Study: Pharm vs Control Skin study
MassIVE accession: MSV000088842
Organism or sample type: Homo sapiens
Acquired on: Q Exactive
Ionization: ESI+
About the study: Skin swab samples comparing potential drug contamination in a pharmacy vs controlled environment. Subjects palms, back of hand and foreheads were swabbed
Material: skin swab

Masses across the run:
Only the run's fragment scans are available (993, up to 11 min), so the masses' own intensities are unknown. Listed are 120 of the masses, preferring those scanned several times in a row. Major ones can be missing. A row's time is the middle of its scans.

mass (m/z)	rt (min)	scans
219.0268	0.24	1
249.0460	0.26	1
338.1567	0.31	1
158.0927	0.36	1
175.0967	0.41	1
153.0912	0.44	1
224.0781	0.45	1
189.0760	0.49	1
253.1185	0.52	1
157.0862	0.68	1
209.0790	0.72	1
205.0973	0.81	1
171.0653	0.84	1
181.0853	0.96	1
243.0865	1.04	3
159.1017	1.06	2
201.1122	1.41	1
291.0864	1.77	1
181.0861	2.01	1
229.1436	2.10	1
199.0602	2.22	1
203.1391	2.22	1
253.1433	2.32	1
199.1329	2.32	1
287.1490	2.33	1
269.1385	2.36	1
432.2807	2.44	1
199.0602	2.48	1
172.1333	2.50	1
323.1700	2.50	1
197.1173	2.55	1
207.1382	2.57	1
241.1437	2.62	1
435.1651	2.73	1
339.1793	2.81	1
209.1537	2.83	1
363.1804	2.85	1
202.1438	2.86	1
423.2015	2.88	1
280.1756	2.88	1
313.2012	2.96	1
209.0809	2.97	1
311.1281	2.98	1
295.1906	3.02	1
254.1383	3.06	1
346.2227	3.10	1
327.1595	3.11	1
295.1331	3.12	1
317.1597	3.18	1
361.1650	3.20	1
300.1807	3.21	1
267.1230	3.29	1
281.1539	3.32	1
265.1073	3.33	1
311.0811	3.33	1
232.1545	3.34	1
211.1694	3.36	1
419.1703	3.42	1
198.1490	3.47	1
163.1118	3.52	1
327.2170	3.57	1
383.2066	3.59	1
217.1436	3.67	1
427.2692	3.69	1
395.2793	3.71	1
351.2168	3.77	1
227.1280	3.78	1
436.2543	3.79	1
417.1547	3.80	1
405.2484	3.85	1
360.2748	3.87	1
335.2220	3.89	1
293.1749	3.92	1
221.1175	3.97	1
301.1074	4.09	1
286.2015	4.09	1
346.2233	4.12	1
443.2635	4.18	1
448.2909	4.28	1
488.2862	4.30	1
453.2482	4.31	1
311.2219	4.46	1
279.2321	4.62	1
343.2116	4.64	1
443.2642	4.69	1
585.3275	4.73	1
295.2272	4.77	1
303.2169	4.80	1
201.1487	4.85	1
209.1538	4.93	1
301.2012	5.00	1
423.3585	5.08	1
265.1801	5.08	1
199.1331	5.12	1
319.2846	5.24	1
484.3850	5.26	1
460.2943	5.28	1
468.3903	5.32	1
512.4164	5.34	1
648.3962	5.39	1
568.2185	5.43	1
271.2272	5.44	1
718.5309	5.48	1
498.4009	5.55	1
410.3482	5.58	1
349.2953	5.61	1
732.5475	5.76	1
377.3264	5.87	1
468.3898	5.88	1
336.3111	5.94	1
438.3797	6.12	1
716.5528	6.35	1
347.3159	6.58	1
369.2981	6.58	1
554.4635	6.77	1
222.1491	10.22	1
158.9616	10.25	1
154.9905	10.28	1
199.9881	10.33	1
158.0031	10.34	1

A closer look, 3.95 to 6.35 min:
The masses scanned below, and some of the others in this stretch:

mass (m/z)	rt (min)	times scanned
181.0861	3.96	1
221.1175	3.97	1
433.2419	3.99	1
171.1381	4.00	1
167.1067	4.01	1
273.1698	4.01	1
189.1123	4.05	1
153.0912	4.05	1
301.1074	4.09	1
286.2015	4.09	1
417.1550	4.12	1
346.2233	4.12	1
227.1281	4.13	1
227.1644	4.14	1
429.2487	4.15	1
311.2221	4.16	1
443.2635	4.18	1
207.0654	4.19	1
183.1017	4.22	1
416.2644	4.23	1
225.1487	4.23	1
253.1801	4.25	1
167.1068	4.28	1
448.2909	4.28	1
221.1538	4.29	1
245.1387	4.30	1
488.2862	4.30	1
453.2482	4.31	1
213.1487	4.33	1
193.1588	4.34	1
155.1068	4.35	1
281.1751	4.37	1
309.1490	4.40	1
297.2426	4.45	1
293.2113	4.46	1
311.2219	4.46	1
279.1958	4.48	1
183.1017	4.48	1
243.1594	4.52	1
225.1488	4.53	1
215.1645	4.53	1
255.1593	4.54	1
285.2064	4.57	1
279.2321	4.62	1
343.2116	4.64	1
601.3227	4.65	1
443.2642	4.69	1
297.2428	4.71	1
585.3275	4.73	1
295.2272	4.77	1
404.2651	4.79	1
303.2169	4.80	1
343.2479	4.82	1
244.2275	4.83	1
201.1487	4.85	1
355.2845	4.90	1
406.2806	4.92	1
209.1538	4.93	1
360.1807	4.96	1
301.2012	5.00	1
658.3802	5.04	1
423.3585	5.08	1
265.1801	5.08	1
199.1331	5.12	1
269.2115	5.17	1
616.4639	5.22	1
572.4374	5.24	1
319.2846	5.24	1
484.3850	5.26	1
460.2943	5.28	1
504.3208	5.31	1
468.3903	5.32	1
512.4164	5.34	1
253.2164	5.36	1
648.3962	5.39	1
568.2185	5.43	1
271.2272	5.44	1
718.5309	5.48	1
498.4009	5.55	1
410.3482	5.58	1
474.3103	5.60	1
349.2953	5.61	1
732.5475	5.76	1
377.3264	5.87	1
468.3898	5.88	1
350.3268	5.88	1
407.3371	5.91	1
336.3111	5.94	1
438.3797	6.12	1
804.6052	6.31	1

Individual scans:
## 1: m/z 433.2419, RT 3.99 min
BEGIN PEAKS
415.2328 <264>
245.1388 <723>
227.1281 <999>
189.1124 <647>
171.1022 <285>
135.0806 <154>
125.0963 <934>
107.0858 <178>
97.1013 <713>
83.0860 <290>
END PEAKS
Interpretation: Ion formula probably C21H37O9+.
Peak assignments:
- m/z 415.2328 C21H35O8+ loss of H2O
- m/z 245.1388 C12H21O5+
- m/z 227.1281 C12H19O4+
- m/z 189.1124 C9H17O4+
- m/z 171.1022 C9H15O3+
- m/z 135.0806 C9H11O+
- m/z 125.0963 C8H13O+
- m/z 107.0858 C8H11+
- m/z 97.1013 C7H13+
- m/z 83.0860 C6H11+

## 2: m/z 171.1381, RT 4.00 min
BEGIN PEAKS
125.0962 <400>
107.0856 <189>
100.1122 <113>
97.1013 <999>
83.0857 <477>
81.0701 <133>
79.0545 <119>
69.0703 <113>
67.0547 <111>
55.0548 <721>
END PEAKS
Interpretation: The ion is C10H19O2+. Possibly formed in the source.
Peak assignments:
- m/z 125.0962 C8H13O+ loss of C2H6O
- m/z 107.0856 C8H11+
- m/z 97.1013 C7H13+ loss of C3H6O2
- m/z 83.0857 C6H11+ loss of C4H8O2
- m/z 81.0701 C6H9+ loss of C4H10O2
- m/z 79.0545 C6H7+
- m/z 69.0703 C5H9+
- m/z 67.0547 C5H7+
- m/z 55.0548 C4H7+

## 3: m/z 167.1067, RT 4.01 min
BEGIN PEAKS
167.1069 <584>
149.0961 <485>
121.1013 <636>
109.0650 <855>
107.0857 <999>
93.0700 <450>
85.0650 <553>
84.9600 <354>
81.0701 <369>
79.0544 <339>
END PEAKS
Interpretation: The ion is C10H15O2+.
Peak assignments:
- m/z 167.1069 C10H15O2+ (precursor)
- m/z 149.0961 C10H13O+ loss of H2O
- m/z 121.1013 C9H13+ loss of CH2O2
- m/z 109.0650 C7H9O+ loss of C3H6O
- m/z 107.0857 C8H11+ loss of C2H4O2
- m/z 93.0700 C7H9+ loss of C3H6O2
- m/z 85.0650 C5H9O+ loss of C5H6O
- m/z 81.0701 C6H9+ loss of C4H6O2
- m/z 79.0544 C6H7+ loss of C4H8O2

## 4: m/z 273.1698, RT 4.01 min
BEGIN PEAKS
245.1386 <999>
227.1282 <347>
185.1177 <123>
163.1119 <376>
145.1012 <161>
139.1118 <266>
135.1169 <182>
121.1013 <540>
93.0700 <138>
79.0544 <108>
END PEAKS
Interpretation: C14H25O5+; most likely C14H24O5 as [M+H]+. No structure assigned.
Peak assignments:
- m/z 245.1386 C12H21O5+ loss of C2H4
- m/z 227.1282 C12H19O4+ loss of C2H6O
- m/z 185.1177 C10H17O3+ loss of C4H8O2
- m/z 163.1119 C11H15O+
- m/z 145.1012 C11H13+
- m/z 139.1118 C9H15O+
- m/z 135.1169 C10H15+
- m/z 121.1013 C9H13+
- m/z 93.0700 C7H9+
- m/z 79.0544 C6H7+

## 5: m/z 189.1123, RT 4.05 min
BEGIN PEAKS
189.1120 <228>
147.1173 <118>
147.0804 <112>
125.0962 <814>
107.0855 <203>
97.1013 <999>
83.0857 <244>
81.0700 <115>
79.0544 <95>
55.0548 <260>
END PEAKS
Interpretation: The ion is C9H17O4+.
Peak assignments:
- m/z 189.1120 C9H17O4+ (precursor)
- m/z 125.0962 C8H13O+ loss of CH2O2 + H2O
- m/z 107.0855 C8H11+
- m/z 97.1013 C7H13+ loss of C2H4O4
- m/z 83.0857 C6H11+
- m/z 81.0700 C6H9+
- m/z 79.0544 C6H7+
- m/z 55.0548 C4H7+

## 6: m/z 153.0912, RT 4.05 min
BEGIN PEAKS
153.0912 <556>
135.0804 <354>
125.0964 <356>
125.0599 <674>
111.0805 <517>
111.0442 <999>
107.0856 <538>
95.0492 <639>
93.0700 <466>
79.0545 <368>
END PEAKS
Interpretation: C9H13O2+; most likely C9H12O2 as [M+H]+. No structure assigned.
Chance of each structure for C9H12O2 [M+H]+:
- 2-Propenyl 2,4-hexadienoate, C=CCOC(=O)C=CC=CC 0.13
- not listed 0.87
Peak assignments:
- m/z 153.0912 C9H13O2+ (precursor)
- m/z 135.0804 C9H11O+ loss of H2O
- m/z 125.0964 C8H13O+ loss of CO
- m/z 125.0599 C7H9O2+ loss of C2H4
- m/z 111.0805 C7H11O+ loss of C2H2O
- m/z 111.0442 C6H7O2+ loss of C3H6
- m/z 107.0856 C8H11+ loss of CH2O2
- m/z 95.0492 C6H7O+ loss of C3H6O
- m/z 93.0700 C7H9+ loss of C2H4O2
- m/z 79.0545 C6H7+ loss of C3H6O2

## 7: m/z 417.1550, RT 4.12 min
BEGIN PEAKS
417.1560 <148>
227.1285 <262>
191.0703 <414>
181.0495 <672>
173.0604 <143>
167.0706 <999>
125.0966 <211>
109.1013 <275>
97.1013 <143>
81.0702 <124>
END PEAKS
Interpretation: The ion is C22H25O8+.
Peak assignments:
- m/z 417.1560 C22H25O8+ (precursor)
- m/z 227.1285 C12H19O4+
- m/z 191.0703 C11H11O3+
- m/z 181.0495 C9H9O4+
- m/z 173.0604 C11H9O2+
- m/z 167.0706 C9H11O3+
- m/z 125.0966 C8H13O+
- m/z 109.1013 C8H13+
- m/z 97.1013 C7H13+
- m/z 81.0702 C6H9+

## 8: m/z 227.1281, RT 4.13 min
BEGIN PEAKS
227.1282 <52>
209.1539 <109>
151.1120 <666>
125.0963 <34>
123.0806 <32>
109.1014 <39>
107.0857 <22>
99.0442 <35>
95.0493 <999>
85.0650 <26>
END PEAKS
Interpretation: The ion is C12H19O4+.
Peak assignments:
- m/z 227.1282 C12H19O4+ (precursor)
- m/z 151.1120 C10H15O+ loss of C2H4O3
- m/z 95.0493 C6H7O+

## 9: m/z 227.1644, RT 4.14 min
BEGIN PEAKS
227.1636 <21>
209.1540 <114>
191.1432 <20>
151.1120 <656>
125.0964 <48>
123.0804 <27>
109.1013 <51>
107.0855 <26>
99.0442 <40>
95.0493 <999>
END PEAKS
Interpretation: The ion is C13H23O3+.
Peak assignments:
- m/z 227.1636 C13H23O3+ (precursor)
- m/z 209.1540 C13H21O2+ loss of H2O
- m/z 151.1120 C10H15O+ loss of C3H8O2
- m/z 125.0964 C8H13O+
- m/z 109.1013 C8H13+
- m/z 95.0493 C6H7O+

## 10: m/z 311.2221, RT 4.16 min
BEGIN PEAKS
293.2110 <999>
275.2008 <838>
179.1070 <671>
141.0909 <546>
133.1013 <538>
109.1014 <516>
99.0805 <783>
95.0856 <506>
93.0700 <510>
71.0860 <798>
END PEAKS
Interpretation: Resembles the [M+H]+ spectrum of FA 18:2;O (m/z 297.2424); the precursor differs by +O -H2. So [M+H]+ of C18H30O4. The scaffold is a hypothesis.
Peak assignments:
- m/z 293.2110 C18H29O3+ loss of H2O
- m/z 275.2008 C18H27O2+ loss of 2 H2O
- m/z 179.1070 C11H15O2+
- m/z 141.0909 C8H13O2+
- m/z 133.1013 C10H13+
- m/z 109.1014 C8H13+
- m/z 99.0805 C6H11O+
- m/z 95.0856 C7H11+
- m/z 93.0700 C7H9+
- m/z 71.0860 C5H11+

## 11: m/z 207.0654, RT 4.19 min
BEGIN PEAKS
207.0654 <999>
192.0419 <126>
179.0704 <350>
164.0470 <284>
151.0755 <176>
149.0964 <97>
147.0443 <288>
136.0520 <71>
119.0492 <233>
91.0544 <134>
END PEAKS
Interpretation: The ion is C11H11O4+.
Peak assignments:
- m/z 207.0654 C11H11O4+ (precursor)
- m/z 192.0419 C10H8O4+•
- m/z 179.0704 C10H11O3+ loss of CO
- m/z 164.0470 C9H8O3+•
- m/z 151.0755 C9H11O2+ loss of C2O2
- m/z 147.0443 C9H7O2+ loss of C2H4O2
- m/z 136.0520 C8H8O2+•
- m/z 119.0492 C8H7O+ loss of C3H4O3
- m/z 91.0544 C7H7+

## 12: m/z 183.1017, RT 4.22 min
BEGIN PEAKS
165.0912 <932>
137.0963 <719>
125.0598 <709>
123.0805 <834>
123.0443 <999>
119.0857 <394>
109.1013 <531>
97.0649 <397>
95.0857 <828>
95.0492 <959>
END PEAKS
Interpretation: The ion is C10H15O3+.
Peak assignments:
- m/z 165.0912 C10H13O2+ loss of H2O
- m/z 137.0963 C9H13O+ loss of CH2O2
- m/z 125.0598 C7H9O2+ loss of C3H6O
- m/z 123.0443 C7H7O2+ loss of C3H8O
- m/z 119.0857 C9H11+ loss of CH2O2 + H2O
- m/z 109.1013 C8H13+ loss of C2H2O3
- m/z 97.0649 C6H9O+ loss of C4H6O2
- m/z 95.0857 C7H11+ loss of C3H4O3
- m/z 95.0492 C6H7O+ loss of C4H8O2

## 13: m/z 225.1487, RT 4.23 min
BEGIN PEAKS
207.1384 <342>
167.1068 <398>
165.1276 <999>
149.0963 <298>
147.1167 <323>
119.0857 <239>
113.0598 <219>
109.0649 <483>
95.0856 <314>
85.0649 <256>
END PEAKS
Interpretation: The ion is C13H21O3+.
Peak assignments:
- m/z 207.1384 C13H19O2+ loss of H2O
- m/z 167.1068 C10H15O2+ loss of C3H6O
- m/z 165.1276 C11H17O+ loss of C2H4O2
- m/z 149.0963 C10H13O+ loss of C3H8O2
- m/z 147.1167 C11H15+ loss of C2H6O3
- m/z 119.0857 C9H11+
- m/z 113.0598 C6H9O2+
- m/z 109.0649 C7H9O+
- m/z 95.0856 C7H11+
- m/z 85.0649 C5H9O+

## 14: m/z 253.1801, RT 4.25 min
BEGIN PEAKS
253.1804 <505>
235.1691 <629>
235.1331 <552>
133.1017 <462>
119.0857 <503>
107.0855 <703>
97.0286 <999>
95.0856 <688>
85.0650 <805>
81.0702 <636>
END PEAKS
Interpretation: The ion is C15H25O3+.
Peak assignments:
- m/z 253.1804 C15H25O3+ (precursor)
- m/z 235.1691 C15H23O2+ loss of H2O
- m/z 133.1017 C10H13+
- m/z 119.0857 C9H11+
- m/z 107.0855 C8H11+
- m/z 97.0286 C5H5O2+
- m/z 95.0856 C7H11+
- m/z 85.0650 C5H9O+
- m/z 81.0702 C6H9+

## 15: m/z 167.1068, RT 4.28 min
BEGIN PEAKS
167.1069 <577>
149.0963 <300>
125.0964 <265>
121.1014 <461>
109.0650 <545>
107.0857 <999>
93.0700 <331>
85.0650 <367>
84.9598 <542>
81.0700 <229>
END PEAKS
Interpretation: The ion is C10H15O2+.
Peak assignments:
- m/z 167.1069 C10H15O2+ (precursor)
- m/z 149.0963 C10H13O+ loss of H2O
- m/z 125.0964 C8H13O+ loss of C2H2O
- m/z 121.1014 C9H13+ loss of CH2O2
- m/z 109.0650 C7H9O+ loss of C3H6O
- m/z 107.0857 C8H11+ loss of C2H4O2
- m/z 93.0700 C7H9+ loss of C3H6O2
- m/z 85.0650 C5H9O+ loss of C5H6O
- m/z 81.0700 C6H9+ loss of C4H6O2

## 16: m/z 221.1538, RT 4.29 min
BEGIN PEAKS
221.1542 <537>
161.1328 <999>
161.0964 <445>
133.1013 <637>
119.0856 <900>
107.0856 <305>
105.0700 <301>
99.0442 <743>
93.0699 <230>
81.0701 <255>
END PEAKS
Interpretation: The ion is C14H21O2+.
Peak assignments:
- m/z 221.1542 C14H21O2+ (precursor)
- m/z 161.1328 C12H17+ loss of C2H4O2
- m/z 161.0964 C11H13O+ loss of C3H8O
- m/z 133.1013 C10H13+ loss of C4H8O2
- m/z 119.0856 C9H11+
- m/z 107.0856 C8H11+
- m/z 105.0700 C8H9+
- m/z 99.0442 C5H7O2+
- m/z 93.0699 C7H9+
- m/z 81.0701 C6H9+

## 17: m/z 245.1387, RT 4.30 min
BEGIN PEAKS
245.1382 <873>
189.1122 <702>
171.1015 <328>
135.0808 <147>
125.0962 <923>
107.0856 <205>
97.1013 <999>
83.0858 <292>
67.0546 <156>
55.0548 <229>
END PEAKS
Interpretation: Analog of Diethyl 2-methyl-3-oxosuccinate (CCOC(=O)C(=O)C(C)C(=O)OCC); mass difference +42.0470, +C3H6. So [M+H]+ of C12H20O5. Treat the relationship as a lead only.
Peak assignments:
- m/z 245.1382 C12H21O5+ (precursor)
- m/z 189.1122 C9H17O4+ loss of C3H4O
- m/z 171.1015 C9H15O3+ loss of C3H6O2
- m/z 135.0808 C9H11O+
- m/z 125.0962 C8H13O+
- m/z 107.0856 C8H11+
- m/z 97.1013 C7H13+
- m/z 83.0858 C6H11+
- m/z 67.0546 C5H7+
- m/z 55.0548 C4H7+

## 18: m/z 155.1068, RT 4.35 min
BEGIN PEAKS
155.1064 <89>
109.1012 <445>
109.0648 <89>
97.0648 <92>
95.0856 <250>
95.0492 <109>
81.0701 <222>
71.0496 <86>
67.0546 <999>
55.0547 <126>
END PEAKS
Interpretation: C9H15O2+; most likely C9H14O2 as [M+H]+. No structure assigned.
Peak assignments:
- m/z 155.1064 C9H15O2+ (precursor)
- m/z 109.1012 C8H13+ loss of CH2O2
- m/z 109.0648 C7H9O+ loss of C2H6O
- m/z 97.0648 C6H9O+ loss of C3H6O
- m/z 95.0856 C7H11+ loss of C2H4O2
- m/z 95.0492 C6H7O+ loss of C3H8O
- m/z 81.0701 C6H9+ loss of C3H6O2
- m/z 71.0496 C4H7O+ loss of C5H8O
- m/z 67.0546 C5H7+ loss of C4H8O2
- m/z 55.0547 C4H7+

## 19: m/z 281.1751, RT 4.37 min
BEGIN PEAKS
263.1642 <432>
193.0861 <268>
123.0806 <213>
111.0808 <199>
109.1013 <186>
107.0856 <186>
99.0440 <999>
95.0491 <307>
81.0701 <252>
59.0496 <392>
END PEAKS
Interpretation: C16H25O4+; most likely C16H24O4 as [M+H]+. No structure assigned.
Chance of each structure for C16H24O4 [M+H]+:
- 7-Acetoxy-2E,4E,6E-tetradecatrienoic acid, CCCCCCCC(=CC=CC=CC(=O)O)OC(C)=O 0.05
- 5-Acetoxy-tetradeca-2E,4E,6E-trienoic acid, CCCCCCCC=CC(=CC=CC(=O)O)OC(C)=O 0.04
- prop-2-enyl (E)-7-hex-5-enoyloxyhept-5-enoate, C=CCCCC(=O)OCC=CCCCC(=O)OCC=C 0.04
- not listed 0.87
Peak assignments:
- m/z 263.1642 C16H23O3+ loss of H2O
- m/z 193.0861 C11H13O3+ loss of C5H12O
- m/z 111.0808 C7H11O+
- m/z 109.1013 C8H13+
- m/z 107.0856 C8H11+
- m/z 99.0440 C5H7O2+
- m/z 95.0491 C6H7O+
- m/z 81.0701 C6H9+
- m/z 59.0496 C3H7O+

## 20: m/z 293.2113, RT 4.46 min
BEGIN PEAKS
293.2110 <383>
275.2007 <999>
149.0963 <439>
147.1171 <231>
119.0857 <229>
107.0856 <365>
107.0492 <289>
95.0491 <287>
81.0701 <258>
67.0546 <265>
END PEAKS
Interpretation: The ion is C18H29O3+.
Peak assignments:
- m/z 293.2110 C18H29O3+ (precursor)
- m/z 275.2007 C18H27O2+ loss of H2O
- m/z 149.0963 C10H13O+
- m/z 147.1171 C11H15+
- m/z 119.0857 C9H11+
- m/z 107.0856 C8H11+
- m/z 107.0492 C7H7O+
- m/z 95.0491 C6H7O+
- m/z 81.0701 C6H9+
- m/z 67.0546 C5H7+

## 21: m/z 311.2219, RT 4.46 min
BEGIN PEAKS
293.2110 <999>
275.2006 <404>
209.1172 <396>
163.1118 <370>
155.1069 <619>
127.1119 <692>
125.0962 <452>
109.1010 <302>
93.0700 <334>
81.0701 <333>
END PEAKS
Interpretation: The ion is C18H31O4+.
Peak assignments:
- m/z 293.2110 C18H29O3+ loss of H2O
- m/z 275.2006 C18H27O2+ loss of 2 H2O
- m/z 209.1172 C12H17O3+
- m/z 163.1118 C11H15O+
- m/z 155.1069 C9H15O2+
- m/z 127.1119 C8H15O+
- m/z 125.0962 C8H13O+
- m/z 109.1010 C8H13+
- m/z 93.0700 C7H9+
- m/z 81.0701 C6H9+

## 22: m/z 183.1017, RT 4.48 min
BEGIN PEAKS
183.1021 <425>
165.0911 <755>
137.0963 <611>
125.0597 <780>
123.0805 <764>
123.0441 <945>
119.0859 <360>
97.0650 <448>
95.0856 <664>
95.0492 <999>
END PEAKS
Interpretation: The ion is C10H15O3+.
Peak assignments:
- m/z 183.1021 C10H15O3+ (precursor)
- m/z 165.0911 C10H13O2+ loss of H2O
- m/z 137.0963 C9H13O+ loss of CH2O2
- m/z 125.0597 C7H9O2+ loss of C3H6O
- m/z 123.0441 C7H7O2+ loss of C3H8O
- m/z 119.0859 C9H11+ loss of CH2O2 + H2O
- m/z 97.0650 C6H9O+ loss of C4H6O2
- m/z 95.0856 C7H11+ loss of C3H4O3
- m/z 95.0492 C6H7O+ loss of C4H8O2

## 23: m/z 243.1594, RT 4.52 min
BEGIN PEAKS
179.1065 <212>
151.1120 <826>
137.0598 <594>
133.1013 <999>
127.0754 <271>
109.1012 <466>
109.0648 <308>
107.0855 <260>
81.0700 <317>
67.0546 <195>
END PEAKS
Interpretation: C13H23O4+; most likely C13H22O4 as [M+H]+. No structure assigned.
Peak assignments:
- m/z 179.1065 C11H15O2+
- m/z 151.1120 C10H15O+ loss of C3H8O3
- m/z 133.1013 C10H13+
- m/z 127.0754 C7H11O2+
- m/z 109.1012 C8H13+
- m/z 109.0648 C7H9O+
- m/z 107.0855 C8H11+
- m/z 81.0700 C6H9+
- m/z 67.0546 C5H7+

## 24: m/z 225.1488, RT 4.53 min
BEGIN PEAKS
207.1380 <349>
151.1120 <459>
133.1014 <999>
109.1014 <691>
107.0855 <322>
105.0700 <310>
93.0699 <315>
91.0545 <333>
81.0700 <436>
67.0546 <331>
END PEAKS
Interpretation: C13H21O3+; most likely C13H20O3 as [M+H]+. No structure assigned.
Peak assignments:
- m/z 207.1380 C13H19O2+ loss of H2O
- m/z 151.1120 C10H15O+ loss of C3H6O2
- m/z 133.1014 C10H13+ loss of C3H8O3
- m/z 109.1014 C8H13+
- m/z 107.0855 C8H11+
- m/z 105.0700 C8H9+
- m/z 93.0699 C7H9+
- m/z 91.0545 C7H7+
- m/z 81.0700 C6H9+
- m/z 67.0546 C5H7+

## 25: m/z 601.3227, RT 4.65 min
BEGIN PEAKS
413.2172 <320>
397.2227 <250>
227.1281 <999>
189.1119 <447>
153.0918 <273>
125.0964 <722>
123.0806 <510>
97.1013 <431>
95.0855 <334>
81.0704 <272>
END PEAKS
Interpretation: C30H49O12+; most likely C30H48O12 as [M+H]+. No structure assigned.
Peak assignments:
- m/z 413.2172 C21H33O8+
- m/z 397.2227 C21H33O7+
- m/z 227.1281 C12H19O4+
- m/z 189.1119 C9H17O4+
- m/z 153.0918 C9H13O2+
- m/z 125.0964 C8H13O+
- m/z 97.1013 C7H13+
- m/z 95.0855 C7H11+
- m/z 81.0704 C6H9+

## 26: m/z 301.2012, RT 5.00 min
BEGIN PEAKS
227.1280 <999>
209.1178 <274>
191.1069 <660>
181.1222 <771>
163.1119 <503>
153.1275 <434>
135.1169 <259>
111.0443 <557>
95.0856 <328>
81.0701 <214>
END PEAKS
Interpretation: C16H29O5+; most likely C16H28O5 as [M+H]+. No structure assigned.
Chance of each structure for C16H28O5 [M+H]+:
- diethyl 4-oxododecanedioate, CCOC(=O)CCCCCCCC(=O)CCC(=O)OCC 0.47
- not listed 0.53
Peak assignments:
- m/z 227.1280 C12H19O4+ loss of C4H10O
- m/z 181.1222 C11H17O2+
- m/z 163.1119 C11H15O+
- m/z 153.1275 C10H17O+
- m/z 135.1169 C10H15+
- m/z 111.0443 C6H7O2+
- m/z 95.0856 C7H11+
- m/z 81.0701 C6H9+

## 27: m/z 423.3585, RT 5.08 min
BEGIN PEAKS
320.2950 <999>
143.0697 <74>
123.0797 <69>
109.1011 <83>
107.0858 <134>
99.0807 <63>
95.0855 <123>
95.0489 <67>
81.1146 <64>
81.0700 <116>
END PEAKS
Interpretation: The ion is C25H47N2O3+. Class: Carboxylic acids and derivatives.
Peak assignments:
- m/z 320.2950 C21H38NO+
- m/z 143.0697 C7H11O3+
- m/z 109.1011 C8H13+
- m/z 107.0858 C8H11+
- m/z 99.0807 C6H11O+
- m/z 95.0855 C7H11+
- m/z 95.0489 C6H7O+
- m/z 81.0700 C6H9+

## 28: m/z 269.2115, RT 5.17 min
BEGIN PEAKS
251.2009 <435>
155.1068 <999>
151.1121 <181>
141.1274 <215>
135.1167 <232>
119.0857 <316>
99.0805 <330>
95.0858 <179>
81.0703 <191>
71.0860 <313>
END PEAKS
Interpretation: The ion is C16H29O3+.
Peak assignments:
- m/z 251.2009 C16H27O2+ loss of H2O
- m/z 155.1068 C9H15O2+
- m/z 151.1121 C10H15O+
- m/z 141.1274 C9H17O+
- m/z 135.1167 C10H15+
- m/z 119.0857 C9H11+
- m/z 99.0805 C6H11O+
- m/z 95.0858 C7H11+
- m/z 81.0703 C6H9+
- m/z 71.0860 C5H11+

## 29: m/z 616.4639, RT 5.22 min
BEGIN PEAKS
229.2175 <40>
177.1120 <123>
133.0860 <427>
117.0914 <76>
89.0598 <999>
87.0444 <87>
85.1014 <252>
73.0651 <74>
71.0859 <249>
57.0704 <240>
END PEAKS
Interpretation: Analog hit: Polidocanol | CCCCCCCCCCCCOCCOCCOCCOCCOCCOCCOCCOCCOCCO | [M+NH4]+ | delta +15.9949 | +O. So [M+NH4]+ of C30H62O11. Most simply an extra oxygen (hydroxylated or oxidized form), position undetermined. The formula is firmer than the structure.
Peak assignments:
- m/z 229.2175 C14H29O2+
- m/z 177.1120 C8H17O4+
- m/z 133.0860 C6H13O3+
- m/z 117.0914 C6H13O2+
- m/z 89.0598 C4H9O2+
- m/z 87.0444 C4H7O2+
- m/z 85.1014 C6H13+
- m/z 73.0651 C4H9O+
- m/z 71.0859 C5H11+
- m/z 57.0704 C4H9+

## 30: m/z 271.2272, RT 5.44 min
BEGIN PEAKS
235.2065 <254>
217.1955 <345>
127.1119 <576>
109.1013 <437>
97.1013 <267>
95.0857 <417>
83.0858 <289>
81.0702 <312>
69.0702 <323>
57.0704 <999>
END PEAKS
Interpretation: The ion is C16H31O3+.
Peak assignments:
- m/z 235.2065 C16H27O+ loss of 2 H2O
- m/z 217.1955 C16H25+ loss of 3 H2O
- m/z 127.1119 C8H15O+
- m/z 109.1013 C8H13+
- m/z 97.1013 C7H13+
- m/z 95.0857 C7H11+
- m/z 83.0858 C6H11+
- m/z 81.0702 C6H9+
- m/z 69.0702 C5H9+
- m/z 57.0704 C4H9+

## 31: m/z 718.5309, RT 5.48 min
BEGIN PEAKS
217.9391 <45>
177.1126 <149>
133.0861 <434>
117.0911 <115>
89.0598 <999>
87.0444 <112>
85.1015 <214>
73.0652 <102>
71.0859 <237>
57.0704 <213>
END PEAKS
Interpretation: C35H76NO13+; most likely C35H72O13 as [M+NH4]+. No structure assigned.
Chance of each structure for C35H72O13 [M+NH4]+:
- CCCCCCCCCCCOCCOCCOCCOCCOCCOCCOCCOCCOCCOCCOCCOCCO 0.48
- not listed 0.52
Peak assignments:
- m/z 177.1126 C8H17O4+
- m/z 133.0861 C6H13O3+
- m/z 117.0911 C6H13O2+
- m/z 89.0598 C4H9O2+
- m/z 87.0444 C4H7O2+
- m/z 85.1015 C6H13+
- m/z 73.0652 C4H9O+
- m/z 71.0859 C5H11+
- m/z 57.0704 C4H9+

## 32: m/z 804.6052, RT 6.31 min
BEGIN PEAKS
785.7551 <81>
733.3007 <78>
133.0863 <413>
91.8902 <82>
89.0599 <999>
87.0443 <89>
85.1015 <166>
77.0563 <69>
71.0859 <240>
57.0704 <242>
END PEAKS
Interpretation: C40H86NO14+; most likely C40H82O14 as [M+NH4]+. No structure assigned.
Chance of each structure for C40H82O14 [M+NH4]+:
- CCCCCCCCCCCCCCOCCOCCOCCOCCOCCOCCOCCOCCOCCOCCOCCOCCOCCO 0.51
- not listed 0.49
Peak assignments:
- m/z 133.0863 C6H13O3+
- m/z 89.0599 C4H9O2+
- m/z 87.0443 C4H7O2+
- m/z 85.1015 C6H13+
- m/z 71.0859 C5H11+
- m/z 57.0704 C4H9+

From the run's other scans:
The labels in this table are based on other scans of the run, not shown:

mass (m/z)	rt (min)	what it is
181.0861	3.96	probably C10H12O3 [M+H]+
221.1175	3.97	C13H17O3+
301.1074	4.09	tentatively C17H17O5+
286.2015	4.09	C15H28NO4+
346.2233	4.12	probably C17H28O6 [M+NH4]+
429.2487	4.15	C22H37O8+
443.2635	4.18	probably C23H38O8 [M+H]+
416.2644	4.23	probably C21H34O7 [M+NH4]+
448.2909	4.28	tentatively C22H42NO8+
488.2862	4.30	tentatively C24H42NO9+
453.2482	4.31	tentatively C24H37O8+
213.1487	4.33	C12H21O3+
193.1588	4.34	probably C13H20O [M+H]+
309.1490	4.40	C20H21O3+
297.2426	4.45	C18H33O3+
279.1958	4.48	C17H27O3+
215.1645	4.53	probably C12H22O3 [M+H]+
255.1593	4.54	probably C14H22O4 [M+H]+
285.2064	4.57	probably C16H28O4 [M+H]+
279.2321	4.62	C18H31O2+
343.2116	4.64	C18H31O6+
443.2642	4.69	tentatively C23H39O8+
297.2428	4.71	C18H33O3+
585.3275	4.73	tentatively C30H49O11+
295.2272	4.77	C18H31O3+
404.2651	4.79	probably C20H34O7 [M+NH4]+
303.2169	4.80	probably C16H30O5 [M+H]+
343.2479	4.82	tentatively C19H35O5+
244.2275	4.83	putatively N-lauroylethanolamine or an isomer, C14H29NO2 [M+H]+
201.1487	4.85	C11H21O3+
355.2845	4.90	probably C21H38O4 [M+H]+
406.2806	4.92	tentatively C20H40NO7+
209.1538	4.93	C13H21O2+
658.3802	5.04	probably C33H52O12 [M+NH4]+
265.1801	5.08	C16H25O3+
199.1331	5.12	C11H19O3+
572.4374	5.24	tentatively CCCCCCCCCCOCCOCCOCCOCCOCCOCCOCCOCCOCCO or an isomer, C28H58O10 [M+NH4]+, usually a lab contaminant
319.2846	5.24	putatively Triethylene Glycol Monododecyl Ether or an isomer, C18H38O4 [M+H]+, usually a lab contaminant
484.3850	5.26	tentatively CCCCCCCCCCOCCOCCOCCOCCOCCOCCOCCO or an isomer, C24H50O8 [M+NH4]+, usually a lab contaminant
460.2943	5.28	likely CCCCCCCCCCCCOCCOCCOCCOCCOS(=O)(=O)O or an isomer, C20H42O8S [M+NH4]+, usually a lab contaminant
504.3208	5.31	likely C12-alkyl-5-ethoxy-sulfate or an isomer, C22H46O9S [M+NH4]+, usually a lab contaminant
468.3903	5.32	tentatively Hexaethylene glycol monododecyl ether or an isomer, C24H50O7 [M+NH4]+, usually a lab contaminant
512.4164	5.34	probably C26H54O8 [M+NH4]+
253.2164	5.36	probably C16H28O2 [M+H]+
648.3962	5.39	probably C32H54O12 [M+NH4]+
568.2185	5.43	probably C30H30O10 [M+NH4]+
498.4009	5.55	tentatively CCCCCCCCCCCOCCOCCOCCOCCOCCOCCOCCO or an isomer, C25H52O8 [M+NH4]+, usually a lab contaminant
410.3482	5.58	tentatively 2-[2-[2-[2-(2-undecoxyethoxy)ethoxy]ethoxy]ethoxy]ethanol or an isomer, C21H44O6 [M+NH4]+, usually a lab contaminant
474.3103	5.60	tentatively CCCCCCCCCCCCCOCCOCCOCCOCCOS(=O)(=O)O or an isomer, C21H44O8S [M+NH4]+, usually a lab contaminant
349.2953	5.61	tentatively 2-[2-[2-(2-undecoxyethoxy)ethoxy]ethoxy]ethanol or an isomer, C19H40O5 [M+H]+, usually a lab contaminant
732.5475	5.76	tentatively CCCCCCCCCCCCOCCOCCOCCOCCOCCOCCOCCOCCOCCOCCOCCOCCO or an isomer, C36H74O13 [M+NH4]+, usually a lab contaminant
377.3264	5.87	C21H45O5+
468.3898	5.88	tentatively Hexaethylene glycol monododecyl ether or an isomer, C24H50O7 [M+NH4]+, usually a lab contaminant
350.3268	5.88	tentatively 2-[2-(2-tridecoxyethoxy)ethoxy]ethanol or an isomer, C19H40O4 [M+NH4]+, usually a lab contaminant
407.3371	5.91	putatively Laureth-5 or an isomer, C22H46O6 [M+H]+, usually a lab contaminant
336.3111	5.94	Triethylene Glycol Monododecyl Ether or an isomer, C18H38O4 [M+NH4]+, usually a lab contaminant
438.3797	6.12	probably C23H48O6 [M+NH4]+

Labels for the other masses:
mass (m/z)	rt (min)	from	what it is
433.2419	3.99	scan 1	tentatively C21H37O9+
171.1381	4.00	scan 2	C10H19O2+
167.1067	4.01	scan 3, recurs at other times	C10H15O2+ (perhaps background, or a peak's tail)
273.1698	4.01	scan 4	probably C14H24O5 [M+H]+
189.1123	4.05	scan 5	C9H17O4+
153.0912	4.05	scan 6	probably C9H12O2 [M+H]+
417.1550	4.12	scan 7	C22H25O8+
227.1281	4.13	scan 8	C12H19O4+
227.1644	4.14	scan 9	C13H23O3+
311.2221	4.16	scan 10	probably C18H30O4 [M+H]+
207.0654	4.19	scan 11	C11H11O4+
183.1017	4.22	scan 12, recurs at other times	C10H15O3+ (perhaps background, or a peak's tail)
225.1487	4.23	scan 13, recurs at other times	C13H21O3+ (perhaps background, or a peak's tail)
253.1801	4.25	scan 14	C15H25O3+
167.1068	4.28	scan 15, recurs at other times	C10H15O2+ (perhaps background, or a peak's tail)
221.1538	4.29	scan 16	C14H21O2+
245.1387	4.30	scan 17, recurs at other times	probably C12H20O5 [M+H]+ (perhaps background, or a peak's tail)
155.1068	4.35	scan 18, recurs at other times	probably C9H14O2 [M+H]+ (perhaps background, or a peak's tail)
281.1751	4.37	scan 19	probably C16H24O4 [M+H]+
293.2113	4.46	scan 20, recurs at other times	C18H29O3+ (perhaps background, or a peak's tail)
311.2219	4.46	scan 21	C18H31O4+
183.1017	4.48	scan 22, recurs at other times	C10H15O3+ (perhaps background, or a peak's tail)
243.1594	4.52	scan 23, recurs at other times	probably C13H22O4 [M+H]+ (perhaps background, or a peak's tail)
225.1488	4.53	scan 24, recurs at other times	probably C13H20O3 [M+H]+ (perhaps background, or a peak's tail)
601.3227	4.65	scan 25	probably C30H48O12 [M+H]+
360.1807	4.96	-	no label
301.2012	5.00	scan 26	probably C16H28O5 [M+H]+
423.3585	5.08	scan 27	C25H47N2O3+
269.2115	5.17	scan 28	C16H29O3+
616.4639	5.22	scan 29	probably C30H62O11 [M+NH4]+, in a PEG-type series, so probably a contaminant
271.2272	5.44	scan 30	C16H31O3+
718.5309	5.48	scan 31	probably C35H72O13 [M+NH4]+
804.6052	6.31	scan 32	probably C40H82O14 [M+NH4]+, in a PEG-type series, so probably a contaminant